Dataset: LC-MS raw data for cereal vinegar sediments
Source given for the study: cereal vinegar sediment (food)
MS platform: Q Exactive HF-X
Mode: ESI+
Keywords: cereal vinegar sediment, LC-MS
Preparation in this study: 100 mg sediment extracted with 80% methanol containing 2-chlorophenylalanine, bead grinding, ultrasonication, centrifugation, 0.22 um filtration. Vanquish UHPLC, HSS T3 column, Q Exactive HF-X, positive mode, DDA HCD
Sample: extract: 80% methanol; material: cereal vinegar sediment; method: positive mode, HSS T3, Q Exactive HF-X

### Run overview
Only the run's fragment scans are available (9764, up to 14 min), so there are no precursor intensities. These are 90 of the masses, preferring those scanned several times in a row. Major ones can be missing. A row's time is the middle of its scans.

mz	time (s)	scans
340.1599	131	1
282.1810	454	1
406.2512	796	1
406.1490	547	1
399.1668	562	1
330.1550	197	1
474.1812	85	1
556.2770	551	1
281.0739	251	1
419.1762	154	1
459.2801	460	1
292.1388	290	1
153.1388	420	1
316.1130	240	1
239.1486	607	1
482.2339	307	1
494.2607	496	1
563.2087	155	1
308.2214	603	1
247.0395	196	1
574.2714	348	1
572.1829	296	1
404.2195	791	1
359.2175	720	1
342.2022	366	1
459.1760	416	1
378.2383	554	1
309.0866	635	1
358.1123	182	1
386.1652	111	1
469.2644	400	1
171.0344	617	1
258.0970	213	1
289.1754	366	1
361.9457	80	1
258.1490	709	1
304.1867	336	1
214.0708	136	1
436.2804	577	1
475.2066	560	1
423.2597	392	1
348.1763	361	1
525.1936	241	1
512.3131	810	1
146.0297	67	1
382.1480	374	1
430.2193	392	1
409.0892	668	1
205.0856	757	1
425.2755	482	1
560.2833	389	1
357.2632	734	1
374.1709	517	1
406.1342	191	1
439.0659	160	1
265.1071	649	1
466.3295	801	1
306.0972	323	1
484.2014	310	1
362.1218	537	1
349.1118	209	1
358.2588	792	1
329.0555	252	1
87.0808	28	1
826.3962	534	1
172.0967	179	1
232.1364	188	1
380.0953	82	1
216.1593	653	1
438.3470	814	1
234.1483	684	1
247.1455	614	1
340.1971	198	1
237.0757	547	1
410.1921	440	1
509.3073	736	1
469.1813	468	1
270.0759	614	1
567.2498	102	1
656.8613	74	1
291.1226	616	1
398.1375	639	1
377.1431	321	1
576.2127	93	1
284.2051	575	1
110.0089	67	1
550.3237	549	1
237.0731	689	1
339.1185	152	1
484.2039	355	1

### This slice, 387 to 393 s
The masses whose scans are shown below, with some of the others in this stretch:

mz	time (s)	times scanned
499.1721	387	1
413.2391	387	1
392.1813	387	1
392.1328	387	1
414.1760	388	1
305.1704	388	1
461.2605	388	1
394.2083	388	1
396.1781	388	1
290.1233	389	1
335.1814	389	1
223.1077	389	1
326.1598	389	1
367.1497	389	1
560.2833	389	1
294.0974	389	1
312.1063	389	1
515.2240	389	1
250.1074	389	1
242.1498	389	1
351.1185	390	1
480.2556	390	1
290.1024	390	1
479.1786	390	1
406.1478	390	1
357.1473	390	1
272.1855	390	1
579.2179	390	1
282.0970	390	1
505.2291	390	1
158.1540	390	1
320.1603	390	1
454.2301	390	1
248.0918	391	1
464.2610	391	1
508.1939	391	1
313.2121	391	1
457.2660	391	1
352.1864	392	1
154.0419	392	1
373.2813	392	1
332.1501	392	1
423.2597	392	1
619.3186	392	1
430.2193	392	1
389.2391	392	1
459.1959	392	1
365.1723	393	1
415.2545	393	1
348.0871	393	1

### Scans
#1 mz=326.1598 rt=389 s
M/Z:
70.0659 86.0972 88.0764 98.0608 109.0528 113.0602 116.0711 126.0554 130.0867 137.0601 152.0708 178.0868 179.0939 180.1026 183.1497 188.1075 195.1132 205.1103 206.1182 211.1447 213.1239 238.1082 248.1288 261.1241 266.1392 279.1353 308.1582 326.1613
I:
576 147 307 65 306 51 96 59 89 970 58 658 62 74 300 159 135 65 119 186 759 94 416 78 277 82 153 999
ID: Best ion formula, uncertain: C16H24NO6+.
Fragment ions:
- 326.1613 C16H24NO6+ precursor
- 266.1392 C14H20NO4+ loss of C2H4O2
- 248.1288 C14H18NO3+ loss of C2H6O3
- 238.1082 C12H16NO4+ loss of C4H8O2
- 206.1182 C12H16NO2+
- 188.1075 C12H14NO+
- 180.1026 C10H14NO2+
- 178.0868 C10H12NO2+
- 152.0708 C8H10NO2+
- 137.0601 C8H9O2+
- 130.0867 C6H12NO2+
- 126.0554 C6H8NO2+
- 116.0711 C5H10NO2+
- 113.0602 C6H9O2+
- 109.0528 C6H7NO+•
- 98.0608 C5H8NO+
- 88.0764 C4H10NO+
- 86.0972 C5H12N+
- 70.0659 C4H8N+

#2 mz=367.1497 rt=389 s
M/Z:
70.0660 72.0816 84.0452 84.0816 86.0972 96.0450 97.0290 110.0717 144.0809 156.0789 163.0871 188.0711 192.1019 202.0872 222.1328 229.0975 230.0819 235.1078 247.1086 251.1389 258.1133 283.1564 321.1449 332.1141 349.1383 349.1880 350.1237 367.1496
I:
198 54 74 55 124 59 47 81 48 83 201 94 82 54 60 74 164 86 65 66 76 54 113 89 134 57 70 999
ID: [M+H]+ of C17H22N2O7; probably 1-beta-D-Glucopyranosyl-L-tryptophan, NC(Cc1cn(C2OC(CO)C(O)C(O)C2O)c2ccccc12)C(=O)O or a near isomer.
Fragment ions:
- 367.1496 C17H23N2O7+ precursor
- 332.1141 C17H18NO6+ loss of H2O + NH3
- 321.1449 C16H21N2O5+ loss of CH2O2
- 258.1133 C15H16NO3+
- 247.1086 C13H15N2O3+
- 235.1078 C12H15N2O3+
- 230.0819 C13H12NO3+
- 229.0975 C13H13N2O2+
- 202.0872 C12H12NO2+
- 192.1019 C11H14NO2+
- 188.0711 C11H10NO2+
- 163.0871 C9H11N2O+
- 144.0809 C10H10N+
- 97.0290 C5H5O2+
- 96.0450 C5H6NO+
- 86.0972 C5H12N+
- 84.0816 C5H10N+
- 84.0452 C4H6NO+
- 72.0816 C4H10N+
- 70.0660 C4H8N+
Possible structures for C17H22N2O7 [M+H]+ (probability):
- Tryptophan 2-C-mannoside, NC(Cc1c(C2OC(CO)C(O)C(O)C2O)[nH]c2ccccc12)C(=O)O 0.05
- 1-beta-D-Glucopyranosyl-L-tryptophan, NC(Cc1cn(C2OC(CO)C(O)C(O)C2O)c2ccccc12)C(=O)O 0.05
- none of these 0.90

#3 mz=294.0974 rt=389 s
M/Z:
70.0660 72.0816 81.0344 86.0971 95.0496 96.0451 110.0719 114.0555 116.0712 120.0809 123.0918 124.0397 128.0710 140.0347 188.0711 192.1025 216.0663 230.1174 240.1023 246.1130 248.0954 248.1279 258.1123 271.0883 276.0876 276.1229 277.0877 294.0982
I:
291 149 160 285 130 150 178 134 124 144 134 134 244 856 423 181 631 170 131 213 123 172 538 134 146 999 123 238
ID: C14H16NO6+; most likely C14H15NO6 as [M+H]+. No structure assigned.
Fragment ions:
- 294.0982 C14H16NO6+ precursor
- 276.0876 C14H14NO5+ loss of H2O
- 216.0663 C12H10NO3+ loss of C2H6O3
- 192.1025 C11H14NO2+
- 188.0711 C11H10NO2+
- 140.0347 C6H6NO3+
- 128.0710 C6H10NO2+
- 124.0397 C6H6NO2+
- 120.0809 C8H10N+
- 116.0712 C5H10NO2+
- 114.0555 C5H8NO2+
- 96.0451 C5H6NO+
- 95.0496 C6H7O+
- 81.0344 C5H5O+
- 72.0816 C4H10N+
- 70.0660 C4H8N+

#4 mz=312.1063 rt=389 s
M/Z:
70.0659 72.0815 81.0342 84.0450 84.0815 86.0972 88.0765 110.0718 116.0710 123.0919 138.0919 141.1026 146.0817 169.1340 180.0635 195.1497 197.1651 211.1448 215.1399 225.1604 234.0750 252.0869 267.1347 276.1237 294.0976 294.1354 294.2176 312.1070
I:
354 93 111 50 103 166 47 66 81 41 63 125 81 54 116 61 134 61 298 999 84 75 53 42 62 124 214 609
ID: Small ions: 146.0817 C6H12NO3+, 141.1026 C7H13N2O+, 138.0919 C8H12NO+, 116.0710 C5H10NO2+, 110.0718 C5H8N3+, 86.0972 C5H12N+, 84.0815 C5H10N+, 84.0450 C4H6NO+, 81.0342 C5H5O+, 72.0815 C4H10N+, 70.0659 C4H8N+. Commonly read as 86.0972 (leucine or isoleucine immonium), 70.0659 (proline immonium), though other structures fit.

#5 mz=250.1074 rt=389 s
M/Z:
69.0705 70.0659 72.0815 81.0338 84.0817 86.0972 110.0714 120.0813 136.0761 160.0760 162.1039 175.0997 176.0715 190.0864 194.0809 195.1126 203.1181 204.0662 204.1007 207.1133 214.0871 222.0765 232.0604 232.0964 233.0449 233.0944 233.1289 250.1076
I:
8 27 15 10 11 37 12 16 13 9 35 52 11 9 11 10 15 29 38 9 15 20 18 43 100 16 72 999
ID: Best ion formula, uncertain: C13H16NO4+. This ion alone may not settle the call.

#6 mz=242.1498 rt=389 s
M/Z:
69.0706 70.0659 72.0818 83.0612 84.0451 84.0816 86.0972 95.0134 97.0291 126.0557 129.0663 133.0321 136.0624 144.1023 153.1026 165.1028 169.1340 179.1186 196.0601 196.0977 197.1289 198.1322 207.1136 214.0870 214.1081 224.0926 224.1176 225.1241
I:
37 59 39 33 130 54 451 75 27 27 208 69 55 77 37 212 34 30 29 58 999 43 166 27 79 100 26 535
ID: Tentatively CC(C)CC1NC(=O)C(CCC(N)=O)NC1=O or a related isomer (C11H19N3O3, [M+H]+). Likely class: Carboxylic acids and derivatives.
Fragment ions:
- 225.1241 C11H17N2O3+ loss of NH3
- 207.1136 C11H15N2O2+ loss of H2O + NH3
- 197.1289 C10H17N2O2+ loss of CH3NO
- 196.0977 C10H14NO3+ loss of CH6N2
- 165.1028 C9H13N2O+ loss of C2H7NO2
- 144.1023 C7H14NO2+ loss of C4H6N2O
- 129.0663 C5H9N2O2+
- 95.0134 C5H3O2+
- 86.0972 C5H12N+
- 84.0816 C5H10N+
- 84.0451 C4H6NO+
- 70.0659 C4H8N+

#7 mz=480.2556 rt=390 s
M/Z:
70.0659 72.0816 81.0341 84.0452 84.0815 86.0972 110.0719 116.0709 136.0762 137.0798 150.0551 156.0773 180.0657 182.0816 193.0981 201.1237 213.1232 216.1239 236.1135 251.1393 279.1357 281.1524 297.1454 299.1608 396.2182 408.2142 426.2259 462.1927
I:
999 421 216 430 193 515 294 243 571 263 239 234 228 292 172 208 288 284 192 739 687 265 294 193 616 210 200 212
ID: Precursor loses 3 H2O to 426.2259. Small ions: 156.0773 C6H10N3O2+, 136.0762 C8H10NO+, 116.0709 C5H10NO2+, 110.0719 C5H8N3+, 86.0972 C5H12N+, 84.0815 C5H10N+, 84.0452 C4H6NO+, 81.0341 C5H5O+, 72.0816 C4H10N+, 70.0659 C4H8N+. Commonly read as 136.0762 (tyrosine immonium), 110.0719 (histidine immonium), 86.0972 (leucine or isoleucine immonium), though other structures fit.

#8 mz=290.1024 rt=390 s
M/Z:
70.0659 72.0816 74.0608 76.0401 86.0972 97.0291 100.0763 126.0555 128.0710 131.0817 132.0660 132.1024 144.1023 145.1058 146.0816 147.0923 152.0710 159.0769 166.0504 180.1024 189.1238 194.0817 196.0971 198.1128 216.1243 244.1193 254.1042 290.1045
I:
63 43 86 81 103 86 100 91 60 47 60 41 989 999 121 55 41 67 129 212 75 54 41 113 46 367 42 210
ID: Best ion formula, uncertain: C15H16NO5+.

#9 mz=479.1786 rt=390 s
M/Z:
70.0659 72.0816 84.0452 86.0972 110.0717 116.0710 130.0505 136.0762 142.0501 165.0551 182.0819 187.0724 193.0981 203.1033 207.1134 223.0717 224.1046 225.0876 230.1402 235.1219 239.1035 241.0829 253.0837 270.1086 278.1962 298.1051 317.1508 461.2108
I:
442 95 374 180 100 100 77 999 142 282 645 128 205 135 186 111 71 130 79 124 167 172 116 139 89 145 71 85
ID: Small ions: 142.0501 C6H8NO3+, 136.0762 C8H10NO+, 130.0505 C5H8NO3+, 116.0710 C5H10NO2+, 110.0717 C5H8N3+, 86.0972 C5H12N+, 84.0452 C4H6NO+, 72.0816 C4H10N+, 70.0659 C4H8N+. Commonly read as 136.0762 (tyrosine immonium), 86.0972 (leucine or isoleucine immonium), 84.0452 (glutamate or glutamine fragment), though other structures fit.

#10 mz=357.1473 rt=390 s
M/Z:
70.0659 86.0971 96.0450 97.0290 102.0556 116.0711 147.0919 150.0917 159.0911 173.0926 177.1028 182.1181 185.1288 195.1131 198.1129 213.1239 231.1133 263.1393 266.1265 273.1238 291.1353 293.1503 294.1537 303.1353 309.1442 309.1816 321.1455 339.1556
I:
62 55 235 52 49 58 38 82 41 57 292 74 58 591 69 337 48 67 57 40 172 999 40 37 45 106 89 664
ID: Small ions: 173.0926 C7H13N2O3+, 150.0917 C9H12NO+, 116.0711 C5H10NO2+, 97.0290 C5H5O2+, 96.0450 C5H6NO+, 86.0971 C5H12N+, 70.0659 C4H8N+.

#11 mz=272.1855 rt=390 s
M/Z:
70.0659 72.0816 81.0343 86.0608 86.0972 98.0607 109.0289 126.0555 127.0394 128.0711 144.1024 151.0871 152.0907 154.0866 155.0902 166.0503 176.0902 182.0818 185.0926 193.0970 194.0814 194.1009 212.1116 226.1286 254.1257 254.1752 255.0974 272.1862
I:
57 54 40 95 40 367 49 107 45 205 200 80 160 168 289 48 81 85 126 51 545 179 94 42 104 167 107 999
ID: Precursor loses H2O to 254.1752. Small ions: 154.0866 C8H12NO2+, 144.1024 C7H14NO2+, 128.0711 C6H10NO2+, 127.0394 C6H7O3+, 126.0555 C6H8NO2+, 98.0607 C5H8NO+, 86.0972 C5H12N+, 86.0608 C4H8NO+, 81.0343 C5H5O+, 72.0816 C4H10N+, 70.0659 C4H8N+.

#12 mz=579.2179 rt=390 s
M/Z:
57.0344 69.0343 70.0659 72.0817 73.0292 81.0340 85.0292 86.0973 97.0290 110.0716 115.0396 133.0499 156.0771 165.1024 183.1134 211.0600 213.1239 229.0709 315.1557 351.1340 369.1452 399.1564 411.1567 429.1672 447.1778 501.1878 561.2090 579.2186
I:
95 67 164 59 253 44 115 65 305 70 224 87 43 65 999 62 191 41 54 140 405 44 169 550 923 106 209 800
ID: Precursor loses H2O to 561.2090, C5H8O4 to 447.1778. Tentative formulas, best first: C27H35N2O12+ 0.77. The first would be C27H34N2O12 as [M+H]+. Under C27H35N2O12+: assigned product ions: 561.2090 C27H33N2O11+, 501.1878 C25H29N2O9+, 447.1778 C22H27N2O8+, 429.1672 C22H25N2O7+, 411.1567 C22H23N2O6+, 399.1564 C21H23N2O6+, 369.1452 C20H21N2O5+, 315.1557 C14H23N2O6+, 229.0709 C10H13O6+, 213.1239 C10H17N2O3+, 183.1134 C9H15N2O2+, 165.1024 C9H13N2O+, 133.0499 C5H9O4+, 115.0396 C5H7O3+, 97.0290 C5H5O2+, 86.0973 C5H12N+, 85.0292 C4H5O2+, 81.0340 C5H5O+, 73.0292 C3H5O2+, 72.0817 C4H10N+, 70.0659 C4H8N+, 69.0343 C4H5O+, 57.0344 C3H5O+.

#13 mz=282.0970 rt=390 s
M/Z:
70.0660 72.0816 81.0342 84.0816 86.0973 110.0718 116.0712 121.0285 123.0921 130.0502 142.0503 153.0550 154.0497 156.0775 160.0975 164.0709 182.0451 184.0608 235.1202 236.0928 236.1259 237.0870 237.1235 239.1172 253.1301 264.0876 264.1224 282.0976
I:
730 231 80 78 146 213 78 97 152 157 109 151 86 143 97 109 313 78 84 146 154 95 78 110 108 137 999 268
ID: C13H16NO6+; most likely C13H15NO6 as [M+H]+. No structure assigned.
Fragment ions:
- 282.0976 C13H16NO6+ precursor
- 264.0876 C13H14NO5+ loss of H2O
- 236.0928 C12H14NO4+ loss of CH2O2
- 184.0608 C8H10NO4+ loss of C5H6O2
- 182.0451 C8H8NO4+
- 164.0709 C9H10NO2+
- 154.0497 C7H8NO3+
- 153.0550 C8H9O3+
- 142.0503 C6H8NO3+
- 130.0502 C5H8NO3+
- 121.0285 C7H5O2+
- 116.0712 C5H10NO2+
- 86.0973 C5H12N+
- 84.0816 C5H10N+
- 81.0342 C5H5O+
- 72.0816 C4H10N+
- 70.0660 C4H8N+

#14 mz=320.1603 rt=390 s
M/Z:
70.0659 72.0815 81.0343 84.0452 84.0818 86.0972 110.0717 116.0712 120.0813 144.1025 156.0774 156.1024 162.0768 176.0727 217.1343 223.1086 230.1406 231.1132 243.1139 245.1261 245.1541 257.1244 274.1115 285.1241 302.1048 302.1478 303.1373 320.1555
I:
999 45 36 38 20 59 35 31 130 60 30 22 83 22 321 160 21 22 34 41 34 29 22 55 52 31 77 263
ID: Tentatively Pro-Phe-Gly, O=C(O)CNC(=O)C(Cc1ccccc1)NC(=O)C1CCCN1 or a related isomer (C16H21N3O4, [M+H]+). Likely class: Polypeptides.
Fragment ions:
- 285.1241 C16H17N2O3+ loss of H2O + NH3
- 223.1086 C11H15N2O3+ loss of C5H7NO
- 217.1343 C13H17N2O+
- 162.0768 C6H12NO4+
- 144.1025 C7H14NO2+
- 120.0813 C8H10N+
- 86.0972 C5H12N+
- 72.0815 C4H10N+
- 70.0659 C4H8N+
Possible structures for C16H21N3O4 [M+H]+ (probability):
- Pro-Phe-Gly, O=C(O)CNC(=O)C(Cc1ccccc1)NC(=O)C1CCCN1 0.37
- none of these 0.63

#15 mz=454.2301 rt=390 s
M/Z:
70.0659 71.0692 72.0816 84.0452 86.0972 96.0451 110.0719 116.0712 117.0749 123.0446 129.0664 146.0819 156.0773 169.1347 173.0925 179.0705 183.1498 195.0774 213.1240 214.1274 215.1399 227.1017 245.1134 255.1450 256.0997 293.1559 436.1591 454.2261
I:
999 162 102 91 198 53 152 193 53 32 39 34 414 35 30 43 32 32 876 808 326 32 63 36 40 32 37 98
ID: Small ions: 156.0773 C6H10N3O2+, 116.0712 C5H10NO2+, 110.0719 C5H8N3+, 96.0451 C5H6NO+, 86.0972 C5H12N+, 84.0452 C4H6NO+, 72.0816 C4H10N+, 70.0659 C4H8N+. Commonly read as 110.0719 (histidine immonium), 86.0972 (leucine or isoleucine immonium), 70.0659 (proline immonium), though other structures fit.

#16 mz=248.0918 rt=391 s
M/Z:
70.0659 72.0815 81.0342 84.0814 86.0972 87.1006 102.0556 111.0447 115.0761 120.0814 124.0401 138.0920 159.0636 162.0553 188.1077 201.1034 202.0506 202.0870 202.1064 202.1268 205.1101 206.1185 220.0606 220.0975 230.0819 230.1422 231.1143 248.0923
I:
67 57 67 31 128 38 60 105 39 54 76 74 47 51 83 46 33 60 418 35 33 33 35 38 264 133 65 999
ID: Best ion formula, uncertain: C13H14NO4+. This scan alone may not settle the call.

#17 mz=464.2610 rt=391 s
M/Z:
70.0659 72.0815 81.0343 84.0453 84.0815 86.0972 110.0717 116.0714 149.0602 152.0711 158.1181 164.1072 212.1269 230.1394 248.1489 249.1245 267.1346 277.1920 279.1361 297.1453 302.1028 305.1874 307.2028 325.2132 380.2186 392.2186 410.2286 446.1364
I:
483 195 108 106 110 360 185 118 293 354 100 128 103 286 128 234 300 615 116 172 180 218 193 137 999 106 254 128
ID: Small ions: 158.1181 C8H16NO2+, 152.0711 C8H10NO2+, 116.0714 C5H10NO2+, 110.0717 C5H8N3+, 86.0972 C5H12N+, 84.0815 C5H10N+, 84.0453 C4H6NO+, 81.0343 C5H5O+, 72.0815 C4H10N+, 70.0659 C4H8N+. Commonly read as 110.0717 (histidine immonium), 86.0972 (leucine or isoleucine immonium), 70.0659 (proline immonium), though other structures fit.

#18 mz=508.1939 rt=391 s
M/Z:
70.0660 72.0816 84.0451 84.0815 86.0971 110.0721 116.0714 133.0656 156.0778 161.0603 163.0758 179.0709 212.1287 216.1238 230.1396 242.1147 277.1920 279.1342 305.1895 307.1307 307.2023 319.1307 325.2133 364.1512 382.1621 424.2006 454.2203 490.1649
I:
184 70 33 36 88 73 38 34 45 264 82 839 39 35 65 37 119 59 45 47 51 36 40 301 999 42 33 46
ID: Small ions: 110.0721 C5H8N3+, 86.0971 C5H12N+, 72.0816 C4H10N+, 70.0660 C4H8N+. Commonly read as 70.0660 (proline immonium), though other structures fit.

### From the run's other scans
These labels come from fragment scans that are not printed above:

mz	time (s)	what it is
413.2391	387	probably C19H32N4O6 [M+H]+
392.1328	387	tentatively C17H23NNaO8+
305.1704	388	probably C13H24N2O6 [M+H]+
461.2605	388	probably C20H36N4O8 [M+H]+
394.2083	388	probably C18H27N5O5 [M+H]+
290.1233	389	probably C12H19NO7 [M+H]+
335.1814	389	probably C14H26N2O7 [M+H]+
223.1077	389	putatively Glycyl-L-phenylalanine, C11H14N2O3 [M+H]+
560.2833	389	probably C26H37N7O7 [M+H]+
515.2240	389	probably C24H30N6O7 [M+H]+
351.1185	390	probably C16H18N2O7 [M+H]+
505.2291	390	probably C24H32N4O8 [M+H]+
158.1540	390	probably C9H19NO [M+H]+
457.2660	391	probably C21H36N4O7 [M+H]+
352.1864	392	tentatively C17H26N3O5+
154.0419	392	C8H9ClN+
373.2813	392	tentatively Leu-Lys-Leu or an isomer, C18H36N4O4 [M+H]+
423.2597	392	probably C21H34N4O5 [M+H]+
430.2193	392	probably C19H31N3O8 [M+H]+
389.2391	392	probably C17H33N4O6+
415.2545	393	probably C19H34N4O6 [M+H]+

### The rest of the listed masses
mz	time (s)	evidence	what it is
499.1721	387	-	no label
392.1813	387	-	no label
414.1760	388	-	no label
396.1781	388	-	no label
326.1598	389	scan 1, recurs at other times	tentatively C16H24NO6+ (perhaps background, or a peak's tail)
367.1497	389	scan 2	likely 1-beta-D-Glucopyranosyl-L-tryptophan or an isomer, C17H22N2O7 [M+H]+
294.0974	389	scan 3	probably C14H15NO6 [M+H]+
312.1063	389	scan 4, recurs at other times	no label (perhaps background, or a peak's tail)
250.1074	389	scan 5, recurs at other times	tentatively C13H16NO4+ (perhaps background, or a peak's tail)
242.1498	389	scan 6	tentatively CC(C)CC1NC(=O)C(CCC(N)=O)NC1=O or an isomer, C11H19N3O3 [M+H]+
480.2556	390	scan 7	no label
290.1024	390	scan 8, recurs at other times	tentatively C15H16NO5+ (perhaps background, or a peak's tail)
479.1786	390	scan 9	no label
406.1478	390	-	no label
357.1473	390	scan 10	no label
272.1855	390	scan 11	no label
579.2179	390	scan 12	no label
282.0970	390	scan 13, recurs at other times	probably C13H15NO6 [M+H]+ (perhaps background, or a peak's tail)
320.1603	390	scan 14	tentatively Pro-Phe-Gly or an isomer, C16H21N3O4 [M+H]+
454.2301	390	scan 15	no label
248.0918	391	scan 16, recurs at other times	tentatively C13H14NO4+ (perhaps background, or a peak's tail)
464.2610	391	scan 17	no label
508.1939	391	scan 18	no label
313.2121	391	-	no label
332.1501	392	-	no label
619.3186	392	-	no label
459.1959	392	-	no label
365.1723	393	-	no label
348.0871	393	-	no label